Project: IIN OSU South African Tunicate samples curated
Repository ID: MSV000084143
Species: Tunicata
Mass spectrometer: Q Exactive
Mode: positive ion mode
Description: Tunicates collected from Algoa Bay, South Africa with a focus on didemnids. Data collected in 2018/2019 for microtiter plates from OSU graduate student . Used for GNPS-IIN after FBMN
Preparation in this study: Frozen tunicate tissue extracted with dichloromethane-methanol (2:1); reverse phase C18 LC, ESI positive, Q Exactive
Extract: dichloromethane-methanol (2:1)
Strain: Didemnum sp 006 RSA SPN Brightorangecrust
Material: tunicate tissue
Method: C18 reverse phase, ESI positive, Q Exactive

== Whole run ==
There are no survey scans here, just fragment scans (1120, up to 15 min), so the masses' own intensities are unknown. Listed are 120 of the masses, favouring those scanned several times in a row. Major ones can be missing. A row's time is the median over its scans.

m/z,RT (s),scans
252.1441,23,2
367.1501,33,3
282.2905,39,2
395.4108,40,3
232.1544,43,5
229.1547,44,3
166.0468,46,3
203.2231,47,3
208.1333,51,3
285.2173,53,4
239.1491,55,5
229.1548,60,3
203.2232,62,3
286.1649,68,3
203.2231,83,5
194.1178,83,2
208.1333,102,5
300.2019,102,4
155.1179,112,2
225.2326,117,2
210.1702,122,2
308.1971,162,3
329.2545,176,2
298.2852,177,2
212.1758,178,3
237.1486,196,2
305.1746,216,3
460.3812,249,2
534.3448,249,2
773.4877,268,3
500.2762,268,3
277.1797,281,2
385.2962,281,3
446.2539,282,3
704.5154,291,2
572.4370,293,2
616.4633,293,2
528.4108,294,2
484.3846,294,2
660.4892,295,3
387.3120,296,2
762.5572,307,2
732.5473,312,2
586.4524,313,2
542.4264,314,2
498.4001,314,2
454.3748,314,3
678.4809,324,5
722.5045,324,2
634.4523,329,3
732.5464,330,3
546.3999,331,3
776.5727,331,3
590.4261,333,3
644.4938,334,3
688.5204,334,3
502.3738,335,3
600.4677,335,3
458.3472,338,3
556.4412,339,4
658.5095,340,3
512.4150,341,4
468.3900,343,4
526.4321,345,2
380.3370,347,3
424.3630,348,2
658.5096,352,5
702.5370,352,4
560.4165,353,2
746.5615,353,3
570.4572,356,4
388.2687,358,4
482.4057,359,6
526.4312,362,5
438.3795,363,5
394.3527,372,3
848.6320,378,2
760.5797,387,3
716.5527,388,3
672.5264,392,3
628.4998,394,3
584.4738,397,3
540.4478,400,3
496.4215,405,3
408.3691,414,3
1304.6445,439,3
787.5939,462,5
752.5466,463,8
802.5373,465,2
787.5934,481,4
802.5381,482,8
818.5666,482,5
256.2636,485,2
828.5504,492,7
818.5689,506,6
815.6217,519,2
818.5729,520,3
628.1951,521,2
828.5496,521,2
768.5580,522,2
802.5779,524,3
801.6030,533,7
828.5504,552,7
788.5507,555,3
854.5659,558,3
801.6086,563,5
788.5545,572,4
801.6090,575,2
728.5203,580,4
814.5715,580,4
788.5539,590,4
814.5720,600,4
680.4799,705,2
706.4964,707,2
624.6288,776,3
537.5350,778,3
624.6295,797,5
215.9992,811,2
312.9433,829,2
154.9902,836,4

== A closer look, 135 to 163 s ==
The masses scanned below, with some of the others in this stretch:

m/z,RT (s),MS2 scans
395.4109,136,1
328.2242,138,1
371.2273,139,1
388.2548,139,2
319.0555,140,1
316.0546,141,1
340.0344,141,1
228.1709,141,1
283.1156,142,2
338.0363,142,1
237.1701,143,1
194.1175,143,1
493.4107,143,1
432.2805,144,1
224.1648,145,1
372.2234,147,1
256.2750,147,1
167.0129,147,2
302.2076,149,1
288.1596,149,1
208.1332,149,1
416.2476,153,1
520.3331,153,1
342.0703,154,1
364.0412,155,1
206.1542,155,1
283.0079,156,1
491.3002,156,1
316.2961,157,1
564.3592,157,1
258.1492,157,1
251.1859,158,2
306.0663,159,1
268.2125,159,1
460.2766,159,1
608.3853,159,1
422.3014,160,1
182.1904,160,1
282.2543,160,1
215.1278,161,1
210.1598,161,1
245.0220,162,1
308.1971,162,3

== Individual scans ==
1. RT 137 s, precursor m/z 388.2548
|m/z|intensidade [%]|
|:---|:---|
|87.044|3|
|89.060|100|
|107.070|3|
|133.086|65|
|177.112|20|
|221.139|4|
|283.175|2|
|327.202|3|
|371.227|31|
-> Octaethylene glycol, OCCOCCOCCOCCOCCOCCOCCOCCO; C16H34O9, [M+NH4]+. No standard was run.
Possible structures for C16H34O9 [M+NH4]+ (probability): Octaethylene glycol, OCCOCCOCCOCCOCCOCCOCCOCCO (0.91); other (0.09)
Peak formulas, by exact mass: 89.060 = C4H9O2+ (*CCOCCO); 133.086 = C6H13O3+ (*CCOCCOCCO); 177.112 = C8H17O4+ (*CCOCCOCCOCCO); 371.227 = C16H35O9+

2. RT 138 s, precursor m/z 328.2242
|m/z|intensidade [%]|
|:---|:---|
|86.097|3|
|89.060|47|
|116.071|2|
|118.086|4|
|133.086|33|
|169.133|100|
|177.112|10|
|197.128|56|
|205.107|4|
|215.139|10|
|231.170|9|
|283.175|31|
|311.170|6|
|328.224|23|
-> Tentative composition C16H30N3O4+.
Peak formulas, by exact mass: 169.133 = C9H17N2O+; 197.128 = C10H17N2O2+; 215.139 = C10H19N2O3+; 231.170 = C11H23N2O3+; 328.224 = C16H30N3O4+ (precursor)

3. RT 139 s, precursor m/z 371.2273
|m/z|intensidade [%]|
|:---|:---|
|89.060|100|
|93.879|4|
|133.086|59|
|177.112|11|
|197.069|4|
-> Comes out with scan 1, and the two masses fit one molecule, C16H34O9, as [M+NH4]+ there and [M+H]+ here. Octaethylene glycol, OCCOCCOCCOCCOCCOCCOCCOCCO; C16H34O9, [M+H]+. No standard was run.
Possible structures for C16H34O9 [M+H]+ (probability): Octaethylene glycol, OCCOCCOCCOCCOCCOCCOCCOCCO (0.92); other (0.08)
Peak formulas, by exact mass: 89.060 = C4H9O2+ (*CCOCCO); 133.086 = C6H13O3+ (*CCOCCOCCO); 177.112 = C8H17O4+ (*CCOCCOCCOCCO)

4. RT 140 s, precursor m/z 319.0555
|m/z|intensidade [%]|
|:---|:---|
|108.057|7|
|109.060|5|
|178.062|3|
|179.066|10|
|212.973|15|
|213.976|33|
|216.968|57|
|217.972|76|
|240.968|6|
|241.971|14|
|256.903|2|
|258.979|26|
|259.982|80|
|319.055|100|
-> Reads as inorganic or metal-containing ion.

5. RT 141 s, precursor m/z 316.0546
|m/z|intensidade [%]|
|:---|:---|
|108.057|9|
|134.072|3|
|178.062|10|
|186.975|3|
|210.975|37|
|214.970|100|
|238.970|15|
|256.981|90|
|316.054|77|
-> Tentative composition C13H19BrNO3+.
Peak formulas, by exact mass: 178.062 = C10H10O3+•; 210.975 = C9H8BrO+; 214.970 = C8H8BrO2+; 238.970 = C10H8BrO2+; 256.981 = C10H10BrO3+; 316.054 = C13H19BrNO3+ (precursor)

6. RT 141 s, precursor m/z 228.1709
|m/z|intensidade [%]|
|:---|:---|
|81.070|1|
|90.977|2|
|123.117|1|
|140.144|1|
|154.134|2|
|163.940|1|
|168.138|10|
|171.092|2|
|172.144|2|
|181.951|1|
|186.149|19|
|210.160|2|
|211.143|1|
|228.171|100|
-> C11H22N3O2+; most likely C11H21N3O2 as [M+H]+. No structure assigned.
Peak formulas, by exact mass: 140.144 = C9H18N+; 154.134 = C8H16N3+; 168.138 = C10H18NO+; 172.144 = C8H18N3O+; 186.149 = C10H20NO2+; 210.160 = C11H20N3O+; 211.143 = C11H19N2O2+; 228.171 = C11H22N3O2+ (precursor)

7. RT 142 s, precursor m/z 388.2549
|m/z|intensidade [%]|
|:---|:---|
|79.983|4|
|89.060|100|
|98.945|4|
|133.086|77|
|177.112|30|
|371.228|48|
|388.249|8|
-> Octaethylene glycol, OCCOCCOCCOCCOCCOCCOCCOCCO; C16H34O9, [M+NH4]+. No standard was run.
Possible structures for C16H34O9 [M+NH4]+ (probability): Octaethylene glycol, OCCOCCOCCOCCOCCOCCOCCOCCO (0.91); other (0.09)
Peak formulas, by exact mass: 89.060 = C4H9O2+ (*CCOCCO); 133.086 = C6H13O3+ (*CCOCCOCCO); 177.112 = C8H17O4+ (*CCOCCOCCOCCO); 371.228 = C16H35O9+

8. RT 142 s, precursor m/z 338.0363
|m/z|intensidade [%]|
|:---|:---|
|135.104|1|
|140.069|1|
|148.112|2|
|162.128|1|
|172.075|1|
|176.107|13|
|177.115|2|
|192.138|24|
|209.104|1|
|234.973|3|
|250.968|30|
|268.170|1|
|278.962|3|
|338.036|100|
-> Tentative composition C13H18BrNNaO3+. Another ion of the same compound would help confirm this.
Peak formulas, by exact mass: 148.112 = C10H14N+; 176.107 = C11H14NO+; 192.138 = C12H18NO+; 234.973 = C9H9BrNaO+; 250.968 = C9H9BrNaO2+; 278.962 = C10H9BrNaO3+; 338.036 = C13H18BrNNaO3+ (precursor)

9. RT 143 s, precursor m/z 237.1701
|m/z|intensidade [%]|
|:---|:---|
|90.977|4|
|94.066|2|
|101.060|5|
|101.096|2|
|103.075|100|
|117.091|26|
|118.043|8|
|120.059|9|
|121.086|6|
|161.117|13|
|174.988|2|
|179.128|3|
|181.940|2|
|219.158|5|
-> C11H25O5+; most likely C11H24O5 as [M+H]+. No structure assigned.
Possible structures for C11H24O5 [M+H]+ (probability): CC(O)COC(C)COC(C)COCCO (0.29); CC(CO)OCC(C)OCC(C)OCCO (in silico) (0.06); other (0.65)
Peak formulas, by exact mass: 101.060 = C5H9O2+; 103.075 = C5H11O2+; 117.091 = C6H13O2+; 121.086 = C5H13O3+; 161.117 = C8H17O3+

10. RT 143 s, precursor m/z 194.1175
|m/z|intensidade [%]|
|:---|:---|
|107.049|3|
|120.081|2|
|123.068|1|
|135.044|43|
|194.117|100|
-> Ion formula C11H16NO2+; adduct and structure open.
Peak formulas, by exact mass: 107.049 = C7H7O+; 120.081 = C8H10N+; 135.044 = C8H7O2+; 194.117 = C11H16NO2+ (precursor)

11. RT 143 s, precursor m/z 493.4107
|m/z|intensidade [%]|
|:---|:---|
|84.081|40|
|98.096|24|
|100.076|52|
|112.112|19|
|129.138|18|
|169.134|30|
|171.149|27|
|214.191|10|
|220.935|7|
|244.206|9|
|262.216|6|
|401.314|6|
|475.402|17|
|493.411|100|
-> Small ions: 129.138 C7H17N2+, 112.112 C7H14N+, 98.096 C6H12N+, 84.081 C5H10N+. Often a marker: 84.081 (lysine or pipecolate immonium); isomers are possible. Ranked ion formulas (unconfirmed): C28H53N4O3+, score 0.44.

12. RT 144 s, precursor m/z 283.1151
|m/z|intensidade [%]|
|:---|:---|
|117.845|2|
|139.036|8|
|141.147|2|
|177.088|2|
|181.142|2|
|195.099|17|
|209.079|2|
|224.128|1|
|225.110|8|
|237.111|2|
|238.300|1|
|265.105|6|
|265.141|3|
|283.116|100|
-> C12H20NaO6+; most likely C12H20O6 as [M+Na]+. No structure assigned.
Peak formulas, by exact mass: 139.036 = C5H8NaO3+; 177.088 = C9H14NaO2+; 195.099 = C9H16NaO3+; 209.079 = C9H14NaO4+; 225.110 = C10H18NaO4+; 237.111 = C11H18NaO4+; 265.105 = C12H18NaO5+; 283.116 = C12H20NaO6+ (precursor)

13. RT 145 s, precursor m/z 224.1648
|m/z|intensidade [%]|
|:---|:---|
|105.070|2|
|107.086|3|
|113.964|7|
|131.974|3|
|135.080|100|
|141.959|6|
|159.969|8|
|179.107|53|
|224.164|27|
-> Ion formula C13H22NO2+; adduct and structure open.
Peak formulas, by exact mass: 135.080 = C9H11O+; 179.107 = C11H15O2+; 224.164 = C13H22NO2+ (precursor)

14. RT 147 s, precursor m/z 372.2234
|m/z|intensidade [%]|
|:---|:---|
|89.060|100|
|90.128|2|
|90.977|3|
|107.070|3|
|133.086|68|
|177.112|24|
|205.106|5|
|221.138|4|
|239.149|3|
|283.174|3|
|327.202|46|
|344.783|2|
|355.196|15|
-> C15H34NO9+; most likely C15H30O9 as [M+NH4]+. No structure assigned.
Possible structures for C15H30O9 [M+NH4]+ (probability): O=COCCOCCOCCOCCOCCOCCOCCO (in silico) (0.22); O=C(O)CCOCCOCCOCCOCCOCCOCCO (0.05); other (0.73)
Peak formulas, by exact mass: 89.060 = C4H9O2+; 133.086 = C6H13O3+; 177.112 = C8H17O4+; 221.138 = C10H21O5+; 327.202 = C14H31O8+; 355.196 = C15H31O9+

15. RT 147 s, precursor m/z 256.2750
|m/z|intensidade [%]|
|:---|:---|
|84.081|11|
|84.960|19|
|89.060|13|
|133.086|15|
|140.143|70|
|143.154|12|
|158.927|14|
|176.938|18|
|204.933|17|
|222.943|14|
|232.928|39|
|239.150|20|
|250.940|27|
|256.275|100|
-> Small ions: 143.154 C8H19N2+, 140.143 C9H18N+, 84.081 C5H10N+. Often a marker: 84.081 (lysine or pipecolate immonium); isomers are possible.

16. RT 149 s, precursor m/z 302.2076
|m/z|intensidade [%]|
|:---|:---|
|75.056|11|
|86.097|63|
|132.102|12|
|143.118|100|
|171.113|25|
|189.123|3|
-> C14H28N3O4+; most likely C14H27N3O4 as [M+H]+. No structure assigned.
Possible structures for C14H27N3O4 [M+H]+ (probability): Gly-Ile-Ile, CCC(C)C(NC(=O)C(NC(=O)CN)C(C)CC)C(=O)O (0.17); Gly-Leu-Ile, CCC(C)C(NC(=O)C(CC(C)C)NC(=O)CN)C(=O)O (0.05); Gly-Ile-Leu, CCC(C)C(NC(=O)CN)C(=O)NC(CC(C)C)C(=O)O (0.04); other (0.74)
Peak formulas, by exact mass: 75.056 = C2H7N2O+; 86.097 = C5H12N+; 132.102 = C6H14NO2+; 143.118 = C7H15N2O+; 171.113 = C8H15N2O2+

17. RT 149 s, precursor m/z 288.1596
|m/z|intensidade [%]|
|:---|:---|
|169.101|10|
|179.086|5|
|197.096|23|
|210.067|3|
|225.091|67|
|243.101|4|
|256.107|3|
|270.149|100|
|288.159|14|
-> Tentative composition C17H22NO3+.
Possible structures for C17H21NO3 [M+H]+ (probability): galanthamine, COc1ccc2c3c1OC1CC(O)C=CC31CCN(C)C2 (0.12); other (0.88)
Peak formulas, by exact mass: 169.101 = C13H13+; 179.086 = C14H11+; 197.096 = C14H13O+; 225.091 = C15H13O2+; 243.101 = C15H15O3+; 270.149 = C17H20NO2+; 288.159 = C17H22NO3+ (precursor)

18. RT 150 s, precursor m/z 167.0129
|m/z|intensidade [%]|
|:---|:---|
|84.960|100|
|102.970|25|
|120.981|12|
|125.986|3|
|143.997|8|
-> Reads as inorganic or metal-containing ion.

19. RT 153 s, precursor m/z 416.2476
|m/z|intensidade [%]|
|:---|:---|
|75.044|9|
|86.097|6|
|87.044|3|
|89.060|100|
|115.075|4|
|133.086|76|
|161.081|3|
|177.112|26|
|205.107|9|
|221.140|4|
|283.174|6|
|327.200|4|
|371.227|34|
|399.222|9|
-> C17H38NO10+; most likely C17H34O10 as [M+NH4]+. No structure assigned.
Possible structures for C17H34O10 [M+NH4]+ (probability): O=COCCOCCOCCOCCOCCOCCOCCOCCO (in silico) (0.20); other (0.80)
Peak formulas, by exact mass: 75.044 = C3H7O2+; 89.060 = C4H9O2+; 115.075 = C6H11O2+; 133.086 = C6H13O3+; 177.112 = C8H17O4+; 205.107 = C9H17O5+; 221.140 = C10H21O5+; 283.174 = C12H27O7+; 327.200 = C14H31O8+; 371.227 = C16H35O9+; 399.222 = C17H35O10+

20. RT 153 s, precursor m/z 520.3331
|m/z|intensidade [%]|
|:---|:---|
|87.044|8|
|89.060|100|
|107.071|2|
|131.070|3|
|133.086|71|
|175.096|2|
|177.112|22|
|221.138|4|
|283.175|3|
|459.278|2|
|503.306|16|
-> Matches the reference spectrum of undecaethylene glycol. Formula C22H46O12, ion [M+NH4]+, structure OCCOCCOCCOCCOCCOCCOCCOCCOCCOCCOCCO.
Peak formulas, by exact mass: 87.044 = C4H7O2+; 89.060 = C4H9O2+ (*CCOCCO); 131.070 = C6H11O3+; 133.086 = C6H13O3+ (*CCOCCOCCO); 175.096 = C8H15O4+; 177.112 = C8H17O4+ (*CCOCCOCCOCCO); 221.138 = C10H21O5+ (*CCOCCOCCOCCOCCO); 503.306 = C22H47O12+

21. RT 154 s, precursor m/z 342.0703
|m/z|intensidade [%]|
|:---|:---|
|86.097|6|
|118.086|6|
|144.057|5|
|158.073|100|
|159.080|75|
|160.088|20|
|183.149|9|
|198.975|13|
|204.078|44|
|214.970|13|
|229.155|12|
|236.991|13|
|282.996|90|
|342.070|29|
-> Tentative composition C15H21BrNO3+.
Peak formulas, by exact mass: 86.097 = C5H12N+; 118.086 = C5H12NO2+; 158.073 = C11H10O+•; 159.080 = C11H11O+; 160.088 = C11H12O+•; 198.975 = C8H8BrO+; 204.078 = C12H12O3+•; 214.970 = C8H8BrO2+; 236.991 = C11H10BrO+; 282.996 = C12H12BrO3+; 342.070 = C15H21BrNO3+ (precursor)

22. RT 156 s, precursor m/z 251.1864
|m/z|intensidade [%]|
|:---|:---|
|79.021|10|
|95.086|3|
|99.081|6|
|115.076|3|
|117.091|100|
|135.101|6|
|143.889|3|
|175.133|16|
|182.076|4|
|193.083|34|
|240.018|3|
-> C12H27O5+; most likely C12H26O5 as [M+H]+. No structure assigned.
Possible structures for C12H26O5 [M+H]+ (probability): Tetrapropylene glycol, CC(O)COC(C)COC(C)COC(C)CO (0.45); CC(O)COC(C)COCC(C)OCC(C)O (0.08); CC(O)COCC(C)OC(C)COCC(C)O (0.07); 1-[2-[2-(2-hydroxypropoxy)propoxy]propoxy]propan-2-ol, CC(O)COCC(C)OCC(C)OCC(C)O (0.05); CC(CO)OC(C)COCC(C)OC(C)CO (in silico) (0.03); other (0.32)
Peak formulas, by exact mass: 99.081 = C6H11O+; 117.091 = C6H13O2+; 135.101 = C6H15O3+; 175.133 = C9H19O3+

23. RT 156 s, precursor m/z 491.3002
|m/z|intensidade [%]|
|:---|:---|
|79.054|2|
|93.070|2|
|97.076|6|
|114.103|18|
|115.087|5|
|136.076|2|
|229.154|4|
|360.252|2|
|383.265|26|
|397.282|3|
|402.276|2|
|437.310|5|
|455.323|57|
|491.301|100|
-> Neutral losses: HCl to 455.323. Small ions: 115.087 C5H11N2O+, 97.076 C5H9N2+.

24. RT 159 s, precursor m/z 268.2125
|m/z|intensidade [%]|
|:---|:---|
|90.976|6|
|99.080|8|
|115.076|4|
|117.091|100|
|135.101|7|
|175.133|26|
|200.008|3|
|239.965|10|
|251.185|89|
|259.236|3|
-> Elutes with scan 22, and the two masses fit one molecule, C12H26O5, as [M+H]+ there and [M+NH4]+ here. The ion is then C12H30NO5+.
Possible structures for C12H26O5 [M+NH4]+ (probability): 3-[3-[3-(3-hydroxypropoxy)propoxy]propoxy]propan-1-ol, OCCCOCCCOCCCOCCCO (0.22); CC(O)COCC(C)OC(C)COCC(C)O (0.10); CC(O)COC(C)COCC(C)OCC(C)O (0.03); other (0.65)
Peak formulas, by exact mass: 99.080 = C6H11O+; 117.091 = C6H13O2+; 135.101 = C6H15O3+; 175.133 = C9H19O3+; 251.185 = C12H27O5+

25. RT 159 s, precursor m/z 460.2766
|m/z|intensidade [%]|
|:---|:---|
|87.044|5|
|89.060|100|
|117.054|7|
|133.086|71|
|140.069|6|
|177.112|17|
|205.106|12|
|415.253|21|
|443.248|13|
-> C19H42NO11+; most likely C19H38O11 as [M+NH4]+. No structure assigned.
Possible structures for C19H38O11 [M+NH4]+ (probability): O=COCCOCCOCCOCCOCCOCCOCCOCCOCCO (in silico) (0.18); O=C(O)CCOCCOCCOCCOCCOCCOCCOCCOCCO (0.12); other (0.70)
Peak formulas, by exact mass: 87.044 = C4H7O2+; 89.060 = C4H9O2+; 117.054 = C5H9O3+; 133.086 = C6H13O3+; 177.112 = C8H17O4+; 205.106 = C9H17O5+; 415.253 = C18H39O10+; 443.248 = C19H39O11+

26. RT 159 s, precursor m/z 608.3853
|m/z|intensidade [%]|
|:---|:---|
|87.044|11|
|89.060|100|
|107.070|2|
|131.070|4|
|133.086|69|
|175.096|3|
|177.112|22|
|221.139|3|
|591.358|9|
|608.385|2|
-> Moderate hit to HO-PEG13-OH, OCCOCCOCCOCCOCCOCCOCCOCCOCCOCCOCCOCCOCCO; C26H54O14 as [M+NH4]+. The formula is firmer than the structure.
Peak formulas, by exact mass: 87.044 = C4H7O2+; 89.060 = C4H9O2+; 133.086 = C6H13O3+; 177.112 = C8H17O4+; 221.139 = C10H21O5+; 608.385 = C26H58NO14+ (precursor)

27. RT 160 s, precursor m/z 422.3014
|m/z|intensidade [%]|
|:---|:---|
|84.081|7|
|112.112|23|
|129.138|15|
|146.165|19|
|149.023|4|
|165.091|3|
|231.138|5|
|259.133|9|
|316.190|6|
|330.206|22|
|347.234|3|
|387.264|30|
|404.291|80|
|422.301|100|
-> Tentative composition C23H40N3O4+.
Peak formulas, by exact mass: 84.081 = C5H10N+; 112.112 = C7H14N+; 129.138 = C7H17N2+; 146.165 = C7H20N3+; 149.023 = C8H5O3+; 231.138 = C15H19O2+; 330.206 = C20H28NO3+; 387.264 = C23H35N2O3+; 404.291 = C23H38N3O3+; 422.301 = C23H40N3O4+ (precursor)

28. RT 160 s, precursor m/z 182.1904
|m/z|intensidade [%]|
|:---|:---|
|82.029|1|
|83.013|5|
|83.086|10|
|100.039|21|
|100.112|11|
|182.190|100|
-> Ion formula C12H24N+; adduct and structure open.

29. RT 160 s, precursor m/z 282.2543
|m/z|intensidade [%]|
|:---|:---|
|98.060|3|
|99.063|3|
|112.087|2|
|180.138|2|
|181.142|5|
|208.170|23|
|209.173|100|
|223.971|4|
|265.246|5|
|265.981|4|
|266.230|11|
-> Tentative composition C16H32N3O+. A better scan would help confirm this. Much of the strong signal is not assigned to this ion.

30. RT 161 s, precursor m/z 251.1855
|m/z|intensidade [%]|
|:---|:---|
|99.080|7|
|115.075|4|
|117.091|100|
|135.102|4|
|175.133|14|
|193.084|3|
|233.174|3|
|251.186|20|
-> Ion formula C12H27O5+; adduct and structure open.
Peak formulas, by exact mass: 99.080 = C6H11O+; 115.075 = C6H11O2+; 117.091 = C6H13O2+; 175.133 = C9H19O3+; 251.186 = C12H27O5+ (precursor)

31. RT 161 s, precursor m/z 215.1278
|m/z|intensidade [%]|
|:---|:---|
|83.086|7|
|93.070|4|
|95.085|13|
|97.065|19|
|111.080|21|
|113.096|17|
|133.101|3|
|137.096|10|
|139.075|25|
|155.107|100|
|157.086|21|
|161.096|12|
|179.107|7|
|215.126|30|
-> Ion formula C11H19O4+; adduct and structure open. Likely class: Keto acids and derivatives.
Peak formulas, by exact mass: 83.086 = C6H11+; 95.085 = C7H11+; 97.065 = C6H9O+; 111.080 = C7H11O+; 113.096 = C7H13O+; 137.096 = C9H13O+; 139.075 = C8H11O2+; 155.107 = C9H15O2+; 157.086 = C8H13O3+; 161.096 = C11H13O+; 179.107 = C11H15O2+; 215.126 = C11H19O4+ (precursor)

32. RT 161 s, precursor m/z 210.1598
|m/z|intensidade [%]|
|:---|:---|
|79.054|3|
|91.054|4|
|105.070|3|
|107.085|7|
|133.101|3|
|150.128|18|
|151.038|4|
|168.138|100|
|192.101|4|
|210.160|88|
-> C11H20N3O+; most likely C11H19N3O as [M+H]+. No structure assigned.
Peak formulas, by exact mass: 107.085 = C8H11+; 150.128 = C10H16N+; 168.138 = C10H18NO+; 210.160 = C11H20N3O+ (precursor)

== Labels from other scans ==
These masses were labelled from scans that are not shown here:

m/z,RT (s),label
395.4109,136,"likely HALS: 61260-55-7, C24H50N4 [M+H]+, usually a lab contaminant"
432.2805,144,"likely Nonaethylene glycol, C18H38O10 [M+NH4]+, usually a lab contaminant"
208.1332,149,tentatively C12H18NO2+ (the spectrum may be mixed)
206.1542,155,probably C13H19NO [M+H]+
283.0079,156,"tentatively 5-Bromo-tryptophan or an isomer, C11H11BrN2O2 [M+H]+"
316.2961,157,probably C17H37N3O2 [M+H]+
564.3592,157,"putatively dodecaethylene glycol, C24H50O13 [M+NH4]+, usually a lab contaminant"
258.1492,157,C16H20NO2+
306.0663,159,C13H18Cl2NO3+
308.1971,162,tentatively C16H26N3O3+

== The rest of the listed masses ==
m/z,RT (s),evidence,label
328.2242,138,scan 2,tentatively C16H30N3O4+
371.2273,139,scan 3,"Octaethylene glycol, C16H34O9 [M+H]+, usually a lab contaminant"
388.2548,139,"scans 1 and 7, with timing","probably [M+NH4]+ of the molecule that gives 371.2273 (Octaethylene glycol), usually a lab contaminant"
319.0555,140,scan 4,probably an inorganic or metal-containing ion
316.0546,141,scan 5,tentatively C13H19BrNO3+
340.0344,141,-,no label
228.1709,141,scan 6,probably C11H21N3O2 [M+H]+
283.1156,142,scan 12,probably C12H20O6 [M+Na]+
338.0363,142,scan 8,tentatively C13H18BrNNaO3+
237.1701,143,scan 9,probably C11H24O5 [M+H]+
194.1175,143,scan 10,C11H16NO2+
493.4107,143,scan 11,no label
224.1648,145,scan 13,C13H22NO2+
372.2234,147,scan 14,probably C15H30O9 [M+NH4]+
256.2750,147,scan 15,no label
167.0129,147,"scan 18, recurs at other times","probably an inorganic or metal-containing ion (perhaps background, or a peak's tail)"
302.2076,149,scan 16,probably C14H27N3O4 [M+H]+
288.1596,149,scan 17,tentatively C17H22NO3+
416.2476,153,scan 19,probably C17H34O10 [M+NH4]+
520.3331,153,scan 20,"putatively undecaethylene glycol, C22H46O12 [M+NH4]+, usually a lab contaminant"
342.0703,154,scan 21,tentatively C15H21BrNO3+
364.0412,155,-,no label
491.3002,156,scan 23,no label
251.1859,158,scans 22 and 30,probably C12H26O5 [M+H]+
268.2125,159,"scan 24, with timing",probably [M+NH4]+ of the molecule that gives 251.1859 (C12H26O5)
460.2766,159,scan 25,probably C19H38O11 [M+NH4]+
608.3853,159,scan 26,"tentatively HO-PEG13-OH or an isomer, C26H54O14 [M+NH4]+, usually a lab contaminant"
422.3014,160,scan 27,tentatively C23H40N3O4+
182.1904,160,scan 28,probably C12H24N+
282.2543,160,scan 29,tentatively C16H32N3O+ (the spectrum may be mixed)
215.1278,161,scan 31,C11H19O4+
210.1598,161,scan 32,probably C11H19N3O [M+H]+
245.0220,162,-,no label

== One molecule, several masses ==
- At 139 s, 2 masses probably come from one molecule, Octaethylene glycol (C16H34O9), usually a lab contaminant: 371.2273 [M+H]+ and 388.2548 [M+NH4]+.
- At 158 s, 2 masses probably come from one molecule, C12H26O5: 251.1859 [M+H]+ and 268.2125 [M+NH4]+.